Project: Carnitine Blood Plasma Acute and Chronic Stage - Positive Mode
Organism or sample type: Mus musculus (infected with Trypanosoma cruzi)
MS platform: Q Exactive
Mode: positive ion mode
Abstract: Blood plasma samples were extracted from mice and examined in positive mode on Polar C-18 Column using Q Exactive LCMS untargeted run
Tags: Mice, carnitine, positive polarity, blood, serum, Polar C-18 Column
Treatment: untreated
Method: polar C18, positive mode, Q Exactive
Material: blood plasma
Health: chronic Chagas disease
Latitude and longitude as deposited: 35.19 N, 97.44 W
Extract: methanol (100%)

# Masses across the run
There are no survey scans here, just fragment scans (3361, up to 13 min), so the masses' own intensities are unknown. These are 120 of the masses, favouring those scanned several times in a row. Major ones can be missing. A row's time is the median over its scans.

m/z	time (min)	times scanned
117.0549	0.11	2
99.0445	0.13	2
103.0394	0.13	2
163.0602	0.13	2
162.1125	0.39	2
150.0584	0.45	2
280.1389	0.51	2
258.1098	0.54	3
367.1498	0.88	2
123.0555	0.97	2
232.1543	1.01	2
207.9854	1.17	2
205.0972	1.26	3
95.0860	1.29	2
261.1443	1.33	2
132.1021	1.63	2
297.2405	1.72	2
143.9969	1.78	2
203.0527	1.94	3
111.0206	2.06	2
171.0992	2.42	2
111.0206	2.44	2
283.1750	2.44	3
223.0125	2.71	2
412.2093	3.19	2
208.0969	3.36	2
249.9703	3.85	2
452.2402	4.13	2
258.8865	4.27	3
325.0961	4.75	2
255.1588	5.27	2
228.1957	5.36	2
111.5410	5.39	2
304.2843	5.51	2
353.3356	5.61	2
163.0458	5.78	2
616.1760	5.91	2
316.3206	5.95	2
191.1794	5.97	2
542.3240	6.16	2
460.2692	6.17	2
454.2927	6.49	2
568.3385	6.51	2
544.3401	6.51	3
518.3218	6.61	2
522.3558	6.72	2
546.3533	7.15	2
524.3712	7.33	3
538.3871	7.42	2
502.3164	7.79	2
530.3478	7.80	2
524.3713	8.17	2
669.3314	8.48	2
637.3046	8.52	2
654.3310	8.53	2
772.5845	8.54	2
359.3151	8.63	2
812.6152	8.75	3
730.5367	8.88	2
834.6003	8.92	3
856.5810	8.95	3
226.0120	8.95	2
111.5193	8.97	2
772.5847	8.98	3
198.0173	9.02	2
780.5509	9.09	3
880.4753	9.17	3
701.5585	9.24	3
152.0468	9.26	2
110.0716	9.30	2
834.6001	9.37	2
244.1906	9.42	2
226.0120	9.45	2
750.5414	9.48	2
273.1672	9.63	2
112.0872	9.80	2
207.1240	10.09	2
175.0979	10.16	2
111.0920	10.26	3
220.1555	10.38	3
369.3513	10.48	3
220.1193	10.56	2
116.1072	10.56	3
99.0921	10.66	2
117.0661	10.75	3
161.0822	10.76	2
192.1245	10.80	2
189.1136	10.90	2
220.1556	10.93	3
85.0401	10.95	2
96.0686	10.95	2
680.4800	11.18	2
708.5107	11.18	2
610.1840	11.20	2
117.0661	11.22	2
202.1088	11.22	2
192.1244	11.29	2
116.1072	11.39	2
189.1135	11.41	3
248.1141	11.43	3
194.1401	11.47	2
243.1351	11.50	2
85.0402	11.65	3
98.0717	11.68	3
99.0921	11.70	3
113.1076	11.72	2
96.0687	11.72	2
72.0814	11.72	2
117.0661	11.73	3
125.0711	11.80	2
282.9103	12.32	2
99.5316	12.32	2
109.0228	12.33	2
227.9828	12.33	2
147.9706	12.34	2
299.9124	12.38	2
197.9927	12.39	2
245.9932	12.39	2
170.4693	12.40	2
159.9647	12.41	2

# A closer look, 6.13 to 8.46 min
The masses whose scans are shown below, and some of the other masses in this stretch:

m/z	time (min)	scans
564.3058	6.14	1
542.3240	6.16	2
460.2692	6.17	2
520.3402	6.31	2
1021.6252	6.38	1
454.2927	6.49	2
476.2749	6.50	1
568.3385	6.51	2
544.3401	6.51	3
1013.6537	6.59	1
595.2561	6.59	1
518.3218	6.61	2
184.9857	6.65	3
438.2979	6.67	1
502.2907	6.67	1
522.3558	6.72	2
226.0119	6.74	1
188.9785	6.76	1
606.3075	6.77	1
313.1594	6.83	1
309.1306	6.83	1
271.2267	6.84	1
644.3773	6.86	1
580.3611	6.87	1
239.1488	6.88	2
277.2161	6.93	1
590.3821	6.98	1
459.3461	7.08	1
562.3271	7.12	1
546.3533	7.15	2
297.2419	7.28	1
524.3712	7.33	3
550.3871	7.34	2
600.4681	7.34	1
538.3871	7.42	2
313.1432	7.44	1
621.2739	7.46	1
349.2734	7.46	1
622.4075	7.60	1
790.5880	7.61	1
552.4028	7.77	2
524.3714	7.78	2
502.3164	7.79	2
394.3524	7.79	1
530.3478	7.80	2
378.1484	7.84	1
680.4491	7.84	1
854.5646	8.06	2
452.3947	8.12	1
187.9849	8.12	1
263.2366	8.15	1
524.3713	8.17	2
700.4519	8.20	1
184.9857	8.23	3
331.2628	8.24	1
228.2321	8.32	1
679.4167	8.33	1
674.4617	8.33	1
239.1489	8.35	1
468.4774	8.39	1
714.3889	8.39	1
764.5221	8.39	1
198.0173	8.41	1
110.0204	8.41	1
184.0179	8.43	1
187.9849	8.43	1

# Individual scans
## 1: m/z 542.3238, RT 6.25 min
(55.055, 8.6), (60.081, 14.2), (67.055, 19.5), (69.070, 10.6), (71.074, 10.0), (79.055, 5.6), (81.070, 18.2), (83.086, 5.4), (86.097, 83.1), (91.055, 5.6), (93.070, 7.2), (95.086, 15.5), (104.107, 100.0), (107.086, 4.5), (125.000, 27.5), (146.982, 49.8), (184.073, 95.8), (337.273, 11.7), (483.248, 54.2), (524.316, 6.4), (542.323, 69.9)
Ion formula C26H50NNaO7P+; adduct and structure open. (p = 0.97). Likely class: Glycerophospholipids.
Peaks:
  55.055 C4H7+
  60.081 C3H10N+
  67.055 C5H7+
  69.070 C5H9+
  79.055 C6H7+
  81.070 C6H9+
  83.086 C6H11+
  86.097 C5H12N+
  91.055 C7H7+
  93.070 C7H9+
  95.086 C7H11+
  104.107 C5H14NO+
  107.086 C8H11+
  146.982 C2H5NaO4P+
  337.273 C19H38NaO3+
  483.248 C23H41NaO7P+ (loss of C3H9N)
  542.323 precursor

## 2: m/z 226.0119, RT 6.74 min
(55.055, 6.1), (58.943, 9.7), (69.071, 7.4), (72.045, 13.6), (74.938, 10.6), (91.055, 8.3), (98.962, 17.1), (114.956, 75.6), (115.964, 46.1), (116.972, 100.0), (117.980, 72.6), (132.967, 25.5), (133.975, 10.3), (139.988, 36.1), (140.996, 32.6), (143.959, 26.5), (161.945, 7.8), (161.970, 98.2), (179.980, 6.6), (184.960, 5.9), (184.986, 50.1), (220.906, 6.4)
Reads as inorganic or metal-containing ion. (p = 0.80)

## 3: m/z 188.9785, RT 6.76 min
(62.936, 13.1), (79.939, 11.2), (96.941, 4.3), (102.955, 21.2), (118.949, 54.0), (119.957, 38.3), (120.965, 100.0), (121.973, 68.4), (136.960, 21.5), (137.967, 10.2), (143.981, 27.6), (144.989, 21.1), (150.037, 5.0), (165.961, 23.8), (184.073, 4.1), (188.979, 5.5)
Reads as inorganic or metal-containing ion. (p = 0.80)

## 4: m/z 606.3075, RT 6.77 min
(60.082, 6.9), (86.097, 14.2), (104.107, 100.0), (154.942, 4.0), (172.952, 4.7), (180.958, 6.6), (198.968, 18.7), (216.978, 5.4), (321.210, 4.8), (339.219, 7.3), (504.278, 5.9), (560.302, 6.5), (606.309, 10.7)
Candidate ion formulas, none certain: C30H49NNaO8S+, score 0.53. The first would be C30H49NO8S as [M+Na]+. Assuming C30H49NNaO8S+: assigned product ions: 560.302 C29H47NNaO6S+, 321.210 C16H33O4S+, 216.978 C5H6NaO6S+, 198.968 C5H4NaO5S+, 172.952 C3H2NaO5S+, 154.942 C3NaO4S+, 104.107 C5H14NO+, 86.097 C5H12N+, 60.082 C3H10N+. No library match.

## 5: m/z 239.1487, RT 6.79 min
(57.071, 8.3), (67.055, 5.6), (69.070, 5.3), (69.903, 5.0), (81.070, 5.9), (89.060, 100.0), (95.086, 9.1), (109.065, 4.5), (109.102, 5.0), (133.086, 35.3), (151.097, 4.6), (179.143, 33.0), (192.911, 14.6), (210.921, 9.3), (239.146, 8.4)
Likely pentaethylene glycol, OCCOCCOCCOCCOCCO (C10H22O6, [M+H]+). (p = 0.86). Likely class: Organooxygen compounds.
Peaks:
  57.071 C4H9+ (loss of C6H14O6)
  67.055 C5H7+
  69.070 C5H9+
  81.070 C6H9+
  89.060 C4H9O2+ (loss of C6H14O4)
  95.086 C7H11+
  109.065 C7H9O+
  109.102 C8H13+
  133.086 C6H13O3+ (loss of C4H10O3)
  151.097 C6H15O4+ (loss of C4H8O2)
Candidates for C10H22O6 [M+H]+, with the chance of each:
  pentaethylene glycol, OCCOCCOCCOCCOCCO: 86%
  other: 14%

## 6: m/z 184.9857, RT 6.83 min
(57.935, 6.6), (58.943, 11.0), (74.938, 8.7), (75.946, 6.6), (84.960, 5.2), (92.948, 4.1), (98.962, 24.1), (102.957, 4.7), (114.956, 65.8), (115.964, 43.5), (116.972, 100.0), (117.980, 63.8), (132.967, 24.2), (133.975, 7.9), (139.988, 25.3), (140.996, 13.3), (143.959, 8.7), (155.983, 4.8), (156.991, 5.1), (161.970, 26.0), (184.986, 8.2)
Reads as inorganic or metal-containing ion. (p = 0.80)

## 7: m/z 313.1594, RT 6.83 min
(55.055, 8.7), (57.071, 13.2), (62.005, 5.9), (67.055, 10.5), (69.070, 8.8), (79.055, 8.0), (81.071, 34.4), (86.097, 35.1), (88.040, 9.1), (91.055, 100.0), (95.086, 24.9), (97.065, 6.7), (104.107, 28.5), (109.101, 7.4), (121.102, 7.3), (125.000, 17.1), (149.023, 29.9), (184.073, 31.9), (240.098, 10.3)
Low-mass fragments fit 121.102 C9H13+, 109.101 C8H13+, 104.107 C5H14NO+, 97.065 C6H9O+, 95.086 C7H11+, 91.055 C7H7+, 88.040 C3H6NO2+, 86.097 C5H12N+, 81.071 C6H9+, 79.055 C6H7+, 69.070 C5H9+, 67.055 C5H7+, 57.071 C4H9+, 55.055 C4H7+. Often a marker: 104.107 (choline), 91.055 (benzyl or tropylium); isomers are possible. Candidate ion formulas, none certain: C11H25N2O8+, score 0.20. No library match.

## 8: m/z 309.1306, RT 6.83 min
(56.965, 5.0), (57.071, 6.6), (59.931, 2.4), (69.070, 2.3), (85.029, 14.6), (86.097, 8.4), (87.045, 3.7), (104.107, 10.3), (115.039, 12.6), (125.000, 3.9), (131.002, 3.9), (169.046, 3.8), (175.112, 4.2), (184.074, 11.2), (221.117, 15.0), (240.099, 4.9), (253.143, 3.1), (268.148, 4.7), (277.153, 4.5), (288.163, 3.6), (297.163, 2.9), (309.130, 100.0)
Low-mass fragments fit 115.039 C5H7O3+, 104.107 C5H14NO+, 87.045 C4H7O2+, 86.097 C5H12N+, 85.029 C4H5O2+, 69.070 C5H9+, 57.071 C4H9+. Often a marker: 104.107 (choline); isomers are possible. Formula: undetermined. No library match.

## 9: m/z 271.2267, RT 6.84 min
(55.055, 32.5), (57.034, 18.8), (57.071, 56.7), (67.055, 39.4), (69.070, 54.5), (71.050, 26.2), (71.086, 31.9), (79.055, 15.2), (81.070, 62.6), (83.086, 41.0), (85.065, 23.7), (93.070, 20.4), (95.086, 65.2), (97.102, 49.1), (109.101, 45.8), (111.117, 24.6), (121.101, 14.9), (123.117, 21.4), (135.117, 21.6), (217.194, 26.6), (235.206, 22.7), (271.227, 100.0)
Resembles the [M+H]+ spectrum of FA 16:1 (m/z 255.2319); the precursor differs by +O. Likely C16H30O3, observed as [M+H]+. Most simply an extra oxygen (hydroxylated or oxidized form), position undetermined. Treat the relationship as a lead only.
Peaks:
  55.055 C4H7+
  57.034 C3H5O+
  57.071 C4H9+
  67.055 C5H7+
  69.070 C5H9+
  71.050 C4H7O+
  71.086 C5H11+
  79.055 C6H7+
  81.070 C6H9+ (loss of C10H22O3)
  83.086 C6H11+ (loss of C10H20O3)
  85.065 C5H9O+ (loss of C11H22O2)
  93.070 C7H9+
  95.086 C7H11+ (loss of C9H20O3)
  97.102 C7H13+ (loss of C9H18O3)
  109.101 C8H13+ (loss of C8H18O3)
  111.117 C8H15+ (loss of C8H16O3)
  121.101 C9H13+
  123.117 C9H15+ (loss of C7H16O3)
  135.117 C10H15+
  271.227 precursor

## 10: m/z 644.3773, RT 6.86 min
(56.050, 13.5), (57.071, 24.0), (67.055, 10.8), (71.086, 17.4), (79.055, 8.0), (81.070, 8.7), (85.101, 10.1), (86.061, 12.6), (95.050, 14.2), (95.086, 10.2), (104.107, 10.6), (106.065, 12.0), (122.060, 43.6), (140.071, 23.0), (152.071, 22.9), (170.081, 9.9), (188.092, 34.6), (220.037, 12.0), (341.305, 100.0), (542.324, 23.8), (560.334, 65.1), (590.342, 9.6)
Ion C29H59NO12P+, likely [M+H]+ of C29H58NO12P; structure open. (p = 0.84). Likely class: Glycerophospholipids.
Peaks:
  56.050 C3H6N+
  57.071 C4H9+
  67.055 C5H7+
  71.086 C5H11+
  79.055 C6H7+
  81.070 C6H9+
  85.101 C6H13+
  86.061 C4H8NO+
  95.050 C6H7O+
  95.086 C7H11+
  104.107 C5H14NO+
  106.065 C7H8N+
  122.060 C7H8NO+
  140.071 C7H10NO2+
  152.071 C8H10NO2+
  170.081 C8H12NO3+
  188.092 C8H14NO4+
  220.037 C7H11NO5P+
  341.305 C21H41O3+
  542.324 C28H49NO7P+
  560.334 C28H51NO8P+
Candidates for C29H58NO12P [M+H]+, with the chance of each:
  CCCCCCCCCCCCCCCCCC(=O)OCC(O)COP(=O)(O)OCCNCC1(O)OCC(O)C(O)C1O: 30%
  CCCCCCCCCCCCCCCCCC(=O)OC(CO)COP(=O)(O)OCCNCC1(O)OCC(O)C(O)C1O: 19%
  other: 51%

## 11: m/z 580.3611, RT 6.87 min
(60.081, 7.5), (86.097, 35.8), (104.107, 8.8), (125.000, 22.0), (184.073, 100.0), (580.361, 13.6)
Ion C28H55NO9P+, likely [M+H]+ of C28H54NO9P; structure open. (p = 0.94). Likely class: Glycerophospholipids.
Peaks:
  60.081 C3H10N+
  86.097 C5H12N+
  104.107 C5H14NO+
  125.000 C2H6O4P+
  184.073 C5H15NO4P+
  580.361 precursor

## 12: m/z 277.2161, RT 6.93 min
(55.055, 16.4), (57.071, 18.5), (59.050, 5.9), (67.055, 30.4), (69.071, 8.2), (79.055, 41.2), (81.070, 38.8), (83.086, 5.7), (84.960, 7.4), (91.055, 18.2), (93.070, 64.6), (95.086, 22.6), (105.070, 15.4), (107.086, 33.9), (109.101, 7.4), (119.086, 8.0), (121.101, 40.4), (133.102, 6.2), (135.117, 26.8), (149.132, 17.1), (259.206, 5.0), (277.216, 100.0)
Ion formula C18H29O2+; adduct and structure open. (p = 1.00). Likely class: Fatty Acyls.
Peaks:
  55.055 C4H7+
  57.071 C4H9+
  59.050 C3H7O+
  67.055 C5H7+
  69.071 C5H9+
  79.055 C6H7+ (loss of C12H22O2)
  81.070 C6H9+ (loss of C12H20O2)
  83.086 C6H11+ (loss of C12H18O2)
  91.055 C7H7+ (loss of C11H22O2)
  93.070 C7H9+ (loss of C11H20O2)
  95.086 C7H11+ (loss of C11H18O2)
  105.070 C8H9+ (loss of C10H20O2)
  107.086 C8H11+ (loss of C10H18O2)
  109.101 C8H13+ (loss of C10H16O2)
  119.086 C9H11+ (loss of C9H18O2)
  121.101 C9H13+ (loss of C9H16O2)
  133.102 C10H13+ (loss of C8H16O2)
  135.117 C10H15+ (loss of C8H14O2)
  149.132 C11H17+ (loss of C7H12O2)
  259.206 C18H27O+ (loss of H2O)
  277.216 precursor

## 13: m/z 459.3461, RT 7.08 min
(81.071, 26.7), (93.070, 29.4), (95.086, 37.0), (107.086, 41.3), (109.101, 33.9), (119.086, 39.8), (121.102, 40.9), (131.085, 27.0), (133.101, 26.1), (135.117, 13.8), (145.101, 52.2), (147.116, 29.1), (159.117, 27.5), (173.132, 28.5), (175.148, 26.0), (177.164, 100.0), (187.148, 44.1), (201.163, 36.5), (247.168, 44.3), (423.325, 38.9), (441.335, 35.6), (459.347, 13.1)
Ion C29H47O4+, likely [M+H]+ of C29H46O4; structure open. (p = 0.94). Likely class: Prenol lipids.
Peaks:
  81.071 C6H9+
  93.070 C7H9+
  95.086 C7H11+
  107.086 C8H11+
  109.101 C8H13+
  119.086 C9H11+
  121.102 C9H13+
  131.085 C10H11+
  133.101 C10H13+
  135.117 C10H15+
  145.101 C11H13+
  147.116 C11H15+
  159.117 C12H15+
  173.132 C13H17+
  175.148 C13H19+
  177.164 C13H21+
  187.148 C14H19+
  201.163 C15H21+
  423.325 C29H43O2+ (loss of 2 H2O)
  459.347 precursor

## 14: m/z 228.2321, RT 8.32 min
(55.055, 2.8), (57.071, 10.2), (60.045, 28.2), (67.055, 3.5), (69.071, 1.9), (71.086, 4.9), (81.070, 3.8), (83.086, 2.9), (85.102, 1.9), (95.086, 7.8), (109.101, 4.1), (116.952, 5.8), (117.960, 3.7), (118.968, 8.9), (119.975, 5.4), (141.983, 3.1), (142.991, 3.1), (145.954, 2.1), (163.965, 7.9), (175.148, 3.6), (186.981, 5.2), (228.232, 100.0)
Ion C14H30NO+, likely [M+H]+ of C14H29NO; structure open. (p = 0.85).
Peaks:
  55.055 C4H7+ (loss of C10H23NO)
  57.071 C4H9+ (loss of C10H21NO)
  60.045 C2H6NO+ (loss of C12H24)
  67.055 C5H7+
  69.071 C5H9+ (loss of C9H21NO)
  71.086 C5H11+ (loss of C9H19NO)
  81.070 C6H9+
  83.086 C6H11+ (loss of C8H19NO)
  85.102 C6H13+ (loss of C8H17NO)
  95.086 C7H11+
  109.101 C8H13+
  228.232 precursor
Candidates for C14H29NO [M+H]+, with the chance of each:
  N-dodecylacetamide, CCCCCCCCCCCCNC(C)=O: 47%
  other: 53%

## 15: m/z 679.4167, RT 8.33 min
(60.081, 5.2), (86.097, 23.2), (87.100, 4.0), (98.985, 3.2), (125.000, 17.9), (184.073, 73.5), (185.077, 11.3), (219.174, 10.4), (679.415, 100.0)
Low-mass fragments fit 86.097 C5H12N+, 60.081 C3H10N+. Formula: undetermined. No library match.

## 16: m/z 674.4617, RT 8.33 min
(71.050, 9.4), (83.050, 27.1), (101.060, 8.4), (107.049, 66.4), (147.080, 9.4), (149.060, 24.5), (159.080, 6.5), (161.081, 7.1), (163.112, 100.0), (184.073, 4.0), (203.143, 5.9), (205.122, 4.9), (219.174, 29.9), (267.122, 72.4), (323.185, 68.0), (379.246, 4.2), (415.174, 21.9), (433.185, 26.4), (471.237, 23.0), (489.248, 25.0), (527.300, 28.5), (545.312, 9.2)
Likely CC(C)(C)c1cc(CCC(=O)OCC(CO)(CO)COC(=O)CCc2cc(C(C)(C)C)c(O)c(C(C)(C)C)c2)cc(C(C)(C)C)c1O (C39H60O8, [M+NH4]+). (p = 0.76). Likely class: Benzene and substituted derivatives.
Peaks:
  71.050 C4H7O+
  83.050 C5H7O+
  101.060 C5H9O2+
  107.049 C7H7O+ hydroxybenzyl
  147.080 C10H11O+
  149.060 C9H9O2+
  159.080 C11H11O+
  161.081 C7H13O4+
  163.112 C11H15O+
  203.143 C14H19O+
  205.122 C13H17O2+
  219.174 C15H23O+
  267.122 C14H19O5+
  323.185 C18H27O5+
  433.185 C23H29O8+
  489.248 C27H37O8+ (loss of C12H27N)
  545.312 C31H45O8+ (loss of C8H19N)
Candidates for C39H60O8 [M+NH4]+, with the chance of each:
  CC(C)(C)c1cc(CCC(=O)OCC(CO)(CO)COC(=O)CCc2cc(C(C)(C)C)c(O)c(C(C)(C)C)c2)cc(C(C)(C)C)c1O: 76%
  other: 24%

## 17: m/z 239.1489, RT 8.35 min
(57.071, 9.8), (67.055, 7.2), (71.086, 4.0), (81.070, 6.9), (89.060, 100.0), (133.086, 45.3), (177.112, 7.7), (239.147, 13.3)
Likely pentaethylene glycol, OCCOCCOCCOCCOCCO (C10H22O6, [M+H]+). (p = 0.89). Likely class: Organooxygen compounds.
Peaks:
  57.071 C4H9+ (loss of C6H14O6)
  67.055 C5H7+
  71.086 C5H11+ (loss of C5H12O6)
  81.070 C6H9+
  89.060 C4H9O2+ (loss of C6H14O4)
  133.086 C6H13O3+ (loss of C4H10O3)
  177.112 C8H17O4+ (loss of C2H6O2)
  239.147 precursor
Candidates for C10H22O6 [M+H]+, with the chance of each:
  pentaethylene glycol, OCCOCCOCCOCCOCCO: 89%
  other: 11%

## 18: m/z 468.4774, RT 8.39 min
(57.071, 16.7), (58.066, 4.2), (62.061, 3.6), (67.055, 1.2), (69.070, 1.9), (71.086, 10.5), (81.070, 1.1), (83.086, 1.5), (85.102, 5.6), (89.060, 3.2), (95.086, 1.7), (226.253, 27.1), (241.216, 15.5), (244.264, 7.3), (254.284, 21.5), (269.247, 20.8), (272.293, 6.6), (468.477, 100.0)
Candidate ion formulas, none certain: C30H62NO2+, score 0.88. The first would be C30H61NO2 as [M+H]+. Assuming C30H62NO2+: assigned product ions: 269.247 C17H33O2+, 254.284 C17H36N+, 244.264 C15H34NO+, 241.216 C15H29O2+, 226.253 C15H32N+, 95.086 C7H11+, 85.102 C6H13+, 83.086 C6H11+, 81.070 C6H9+, 71.086 C5H11+, 69.070 C5H9+, 67.055 C5H7+, 62.061 C2H8NO+, 58.066 C3H8N+, 57.071 C4H9+. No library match.

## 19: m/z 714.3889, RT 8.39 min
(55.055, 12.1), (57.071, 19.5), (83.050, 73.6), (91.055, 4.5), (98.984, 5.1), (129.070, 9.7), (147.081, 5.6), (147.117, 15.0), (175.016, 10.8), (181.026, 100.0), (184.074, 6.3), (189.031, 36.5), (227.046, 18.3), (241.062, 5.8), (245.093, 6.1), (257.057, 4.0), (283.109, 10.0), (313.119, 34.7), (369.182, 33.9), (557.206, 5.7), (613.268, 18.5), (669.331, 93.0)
Precursor loses C2H7N to 669.331. Low-mass fragments fit 147.117 C11H15+, 129.070 C10H9+, 83.050 C5H7O+, 57.071 C4H9+, 55.055 C4H7+. Formula: undetermined. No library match.

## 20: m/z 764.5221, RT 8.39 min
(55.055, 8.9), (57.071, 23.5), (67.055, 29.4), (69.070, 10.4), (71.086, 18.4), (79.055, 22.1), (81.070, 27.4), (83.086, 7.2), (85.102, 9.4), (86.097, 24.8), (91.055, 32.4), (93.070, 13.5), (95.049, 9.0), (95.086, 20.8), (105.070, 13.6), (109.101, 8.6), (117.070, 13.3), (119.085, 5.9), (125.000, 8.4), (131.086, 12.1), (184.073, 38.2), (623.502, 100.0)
Best ion formula, uncertain: C43H75NO8P+. (p = 0.76). Likely class: Glycerophospholipids.
Peaks:
  55.055 C4H7+
  57.071 C4H9+
  67.055 C5H7+
  69.070 C5H9+
  71.086 C5H11+
  79.055 C6H7+
  81.070 C6H9+
  83.086 C6H11+
  85.102 C6H13+
  86.097 C5H12N+
  91.055 C7H7+
  93.070 C7H9+
  95.049 C6H7O+
  95.086 C7H11+
  105.070 C8H9+
  109.101 C8H13+
  117.070 C9H9+
  119.085 C9H11+
  125.000 C2H6O4P+
  131.086 C10H11+
  184.073 C5H15NO4P+

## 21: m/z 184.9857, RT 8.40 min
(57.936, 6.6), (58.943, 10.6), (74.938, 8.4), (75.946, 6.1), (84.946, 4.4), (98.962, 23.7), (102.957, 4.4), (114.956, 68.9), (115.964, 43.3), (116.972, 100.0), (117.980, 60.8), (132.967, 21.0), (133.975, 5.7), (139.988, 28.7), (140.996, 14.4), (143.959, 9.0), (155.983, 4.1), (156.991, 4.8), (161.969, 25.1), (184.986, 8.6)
Reads as inorganic or metal-containing ion. (p = 0.80)

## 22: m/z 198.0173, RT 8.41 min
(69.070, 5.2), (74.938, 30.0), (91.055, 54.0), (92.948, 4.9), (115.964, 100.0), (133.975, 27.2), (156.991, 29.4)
Formula: undetermined. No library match.

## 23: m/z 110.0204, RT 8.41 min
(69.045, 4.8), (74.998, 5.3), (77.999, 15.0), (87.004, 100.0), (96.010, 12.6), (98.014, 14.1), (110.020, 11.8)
Reads as inorganic or metal-containing ion. This scan alone may not settle the call. (p = 0.90)

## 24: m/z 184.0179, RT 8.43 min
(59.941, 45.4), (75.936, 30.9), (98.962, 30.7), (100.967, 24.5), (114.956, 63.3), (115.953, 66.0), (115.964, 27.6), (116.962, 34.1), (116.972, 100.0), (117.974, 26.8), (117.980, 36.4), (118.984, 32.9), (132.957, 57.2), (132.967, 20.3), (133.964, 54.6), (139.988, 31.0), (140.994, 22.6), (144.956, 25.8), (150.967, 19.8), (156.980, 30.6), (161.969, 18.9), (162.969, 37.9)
Reads as inorganic or metal-containing ion. (p = 0.80)

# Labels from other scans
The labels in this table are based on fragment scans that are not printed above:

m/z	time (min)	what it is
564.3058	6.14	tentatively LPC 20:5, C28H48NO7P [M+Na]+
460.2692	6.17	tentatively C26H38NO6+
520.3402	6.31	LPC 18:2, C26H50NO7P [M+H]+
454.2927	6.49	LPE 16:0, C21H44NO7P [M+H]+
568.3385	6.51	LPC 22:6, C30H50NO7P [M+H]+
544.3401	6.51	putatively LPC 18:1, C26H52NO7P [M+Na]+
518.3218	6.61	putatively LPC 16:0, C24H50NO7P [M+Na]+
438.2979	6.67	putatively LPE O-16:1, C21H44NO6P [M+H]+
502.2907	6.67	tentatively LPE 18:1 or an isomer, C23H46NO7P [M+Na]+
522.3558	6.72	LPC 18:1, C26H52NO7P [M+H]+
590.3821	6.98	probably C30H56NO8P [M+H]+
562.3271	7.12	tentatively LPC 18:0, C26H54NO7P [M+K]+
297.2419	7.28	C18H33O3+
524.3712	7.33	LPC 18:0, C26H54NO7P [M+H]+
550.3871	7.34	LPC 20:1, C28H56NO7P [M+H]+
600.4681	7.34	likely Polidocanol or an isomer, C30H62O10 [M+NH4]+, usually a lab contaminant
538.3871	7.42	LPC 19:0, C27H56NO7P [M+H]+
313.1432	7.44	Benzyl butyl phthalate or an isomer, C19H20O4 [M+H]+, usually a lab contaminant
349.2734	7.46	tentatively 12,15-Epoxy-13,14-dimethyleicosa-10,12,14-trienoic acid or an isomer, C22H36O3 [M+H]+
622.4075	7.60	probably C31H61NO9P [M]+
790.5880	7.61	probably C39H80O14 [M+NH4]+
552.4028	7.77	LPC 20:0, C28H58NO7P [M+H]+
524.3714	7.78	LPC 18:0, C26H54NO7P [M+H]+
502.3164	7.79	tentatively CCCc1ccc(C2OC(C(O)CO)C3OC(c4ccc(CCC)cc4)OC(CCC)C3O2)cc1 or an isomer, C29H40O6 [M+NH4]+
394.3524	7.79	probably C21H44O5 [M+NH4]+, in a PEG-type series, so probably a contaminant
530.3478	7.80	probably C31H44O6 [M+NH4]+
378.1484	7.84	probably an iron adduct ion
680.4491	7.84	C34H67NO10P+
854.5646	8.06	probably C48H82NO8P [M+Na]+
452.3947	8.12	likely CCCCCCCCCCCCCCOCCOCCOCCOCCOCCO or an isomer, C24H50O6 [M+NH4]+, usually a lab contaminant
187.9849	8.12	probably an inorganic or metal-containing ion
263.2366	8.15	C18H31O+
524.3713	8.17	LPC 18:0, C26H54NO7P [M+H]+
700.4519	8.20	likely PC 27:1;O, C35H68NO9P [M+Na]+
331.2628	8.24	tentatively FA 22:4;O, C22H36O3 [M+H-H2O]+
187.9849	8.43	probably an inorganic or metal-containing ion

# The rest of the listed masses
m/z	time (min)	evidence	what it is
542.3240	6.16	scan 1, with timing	C26H50NNaO7P+, though it may just be [M+H]+ of the molecule that gives 564.3058 (tentatively LPC 20:5)
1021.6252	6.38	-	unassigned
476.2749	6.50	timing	probably [M+Na]+ of the molecule that gives 454.2927 (LPE 16:0)
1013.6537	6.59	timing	probably [2M+Na]+ of the molecule that gives 518.3218 (putatively LPC 16:0)
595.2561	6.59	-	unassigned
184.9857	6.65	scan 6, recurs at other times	probably an inorganic or metal-containing ion (perhaps background, or a peak's tail)
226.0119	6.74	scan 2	probably an inorganic or metal-containing ion
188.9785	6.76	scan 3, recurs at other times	probably an inorganic or metal-containing ion (perhaps background, or a peak's tail)
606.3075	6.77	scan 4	unassigned
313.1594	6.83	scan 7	unassigned
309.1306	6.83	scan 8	unassigned
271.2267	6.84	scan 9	probably C16H30O3 [M+H]+
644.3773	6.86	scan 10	probably C29H58NO12P [M+H]+
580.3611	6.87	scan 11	probably C28H54NO9P [M+H]+
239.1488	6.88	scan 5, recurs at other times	likely pentaethylene glycol, C10H22O6 [M+H]+, usually a lab contaminant (perhaps background, or a peak's tail)
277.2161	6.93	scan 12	C18H29O2+
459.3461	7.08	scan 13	probably C29H46O4 [M+H]+
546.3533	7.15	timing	probably [M+Na]+ of the molecule that gives 562.3271 (tentatively LPC 18:0)
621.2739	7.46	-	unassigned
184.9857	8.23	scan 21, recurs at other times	probably an inorganic or metal-containing ion (perhaps background, or a peak's tail)
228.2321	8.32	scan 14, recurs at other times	probably C14H29NO [M+H]+ (perhaps background, or a peak's tail)
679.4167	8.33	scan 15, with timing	probably [M+Na]+ of the molecule that gives 674.4617 (C39H60O8), usually a lab contaminant
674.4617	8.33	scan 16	likely CC(C)(C)c1cc(CCC(=O)OCC(CO)(CO)COC(=O)CCc2cc(C(C)(C)C)c(O)c(C(C)(C)C)c2)cc(C(C)(C)C)c1O, C39H60O8 [M+NH4]+, usually a lab contaminant
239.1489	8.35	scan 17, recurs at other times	likely pentaethylene glycol, C10H22O6 [M+H]+, usually a lab contaminant (perhaps background, or a peak's tail)
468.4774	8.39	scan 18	unassigned
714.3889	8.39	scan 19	unassigned
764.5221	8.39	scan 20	tentatively C43H75NO8P+
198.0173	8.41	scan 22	unassigned
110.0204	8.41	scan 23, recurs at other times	probably an inorganic or metal-containing ion (perhaps background, or a peak's tail)
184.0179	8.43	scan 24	probably an inorganic or metal-containing ion

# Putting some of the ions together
- At 6.49 min, 2 masses probably come from one molecule, LPE 16:0 (C21H44NO7P): 454.2927 [M+H]+ and 476.2749 [M+Na]+.
- At 6.61 min, 2 masses probably come from one molecule, putatively LPC 16:0 (C24H50NO7P): 518.3218 [M+Na]+ and 1013.6537 [2M+Na]+.
- At 7.12 min, 2 masses probably come from one molecule, tentatively LPC 18:0 (C26H54NO7P): 562.3271 [M+K]+ and 546.3533 [M+Na]+.
- At 8.33 min, 2 masses probably come from one molecule, likely CC(C)(C)c1cc(CCC(=O)OCC(CO)(CO)COC(=O)CCc2cc(C(C)(C)C)c(O)c(C(C)(C)C)c2)cc(C(C)(C)C)c1O (C39H60O8), usually a lab contaminant: 674.4617 [M+NH4]+ and 679.4167 [M+Na]+.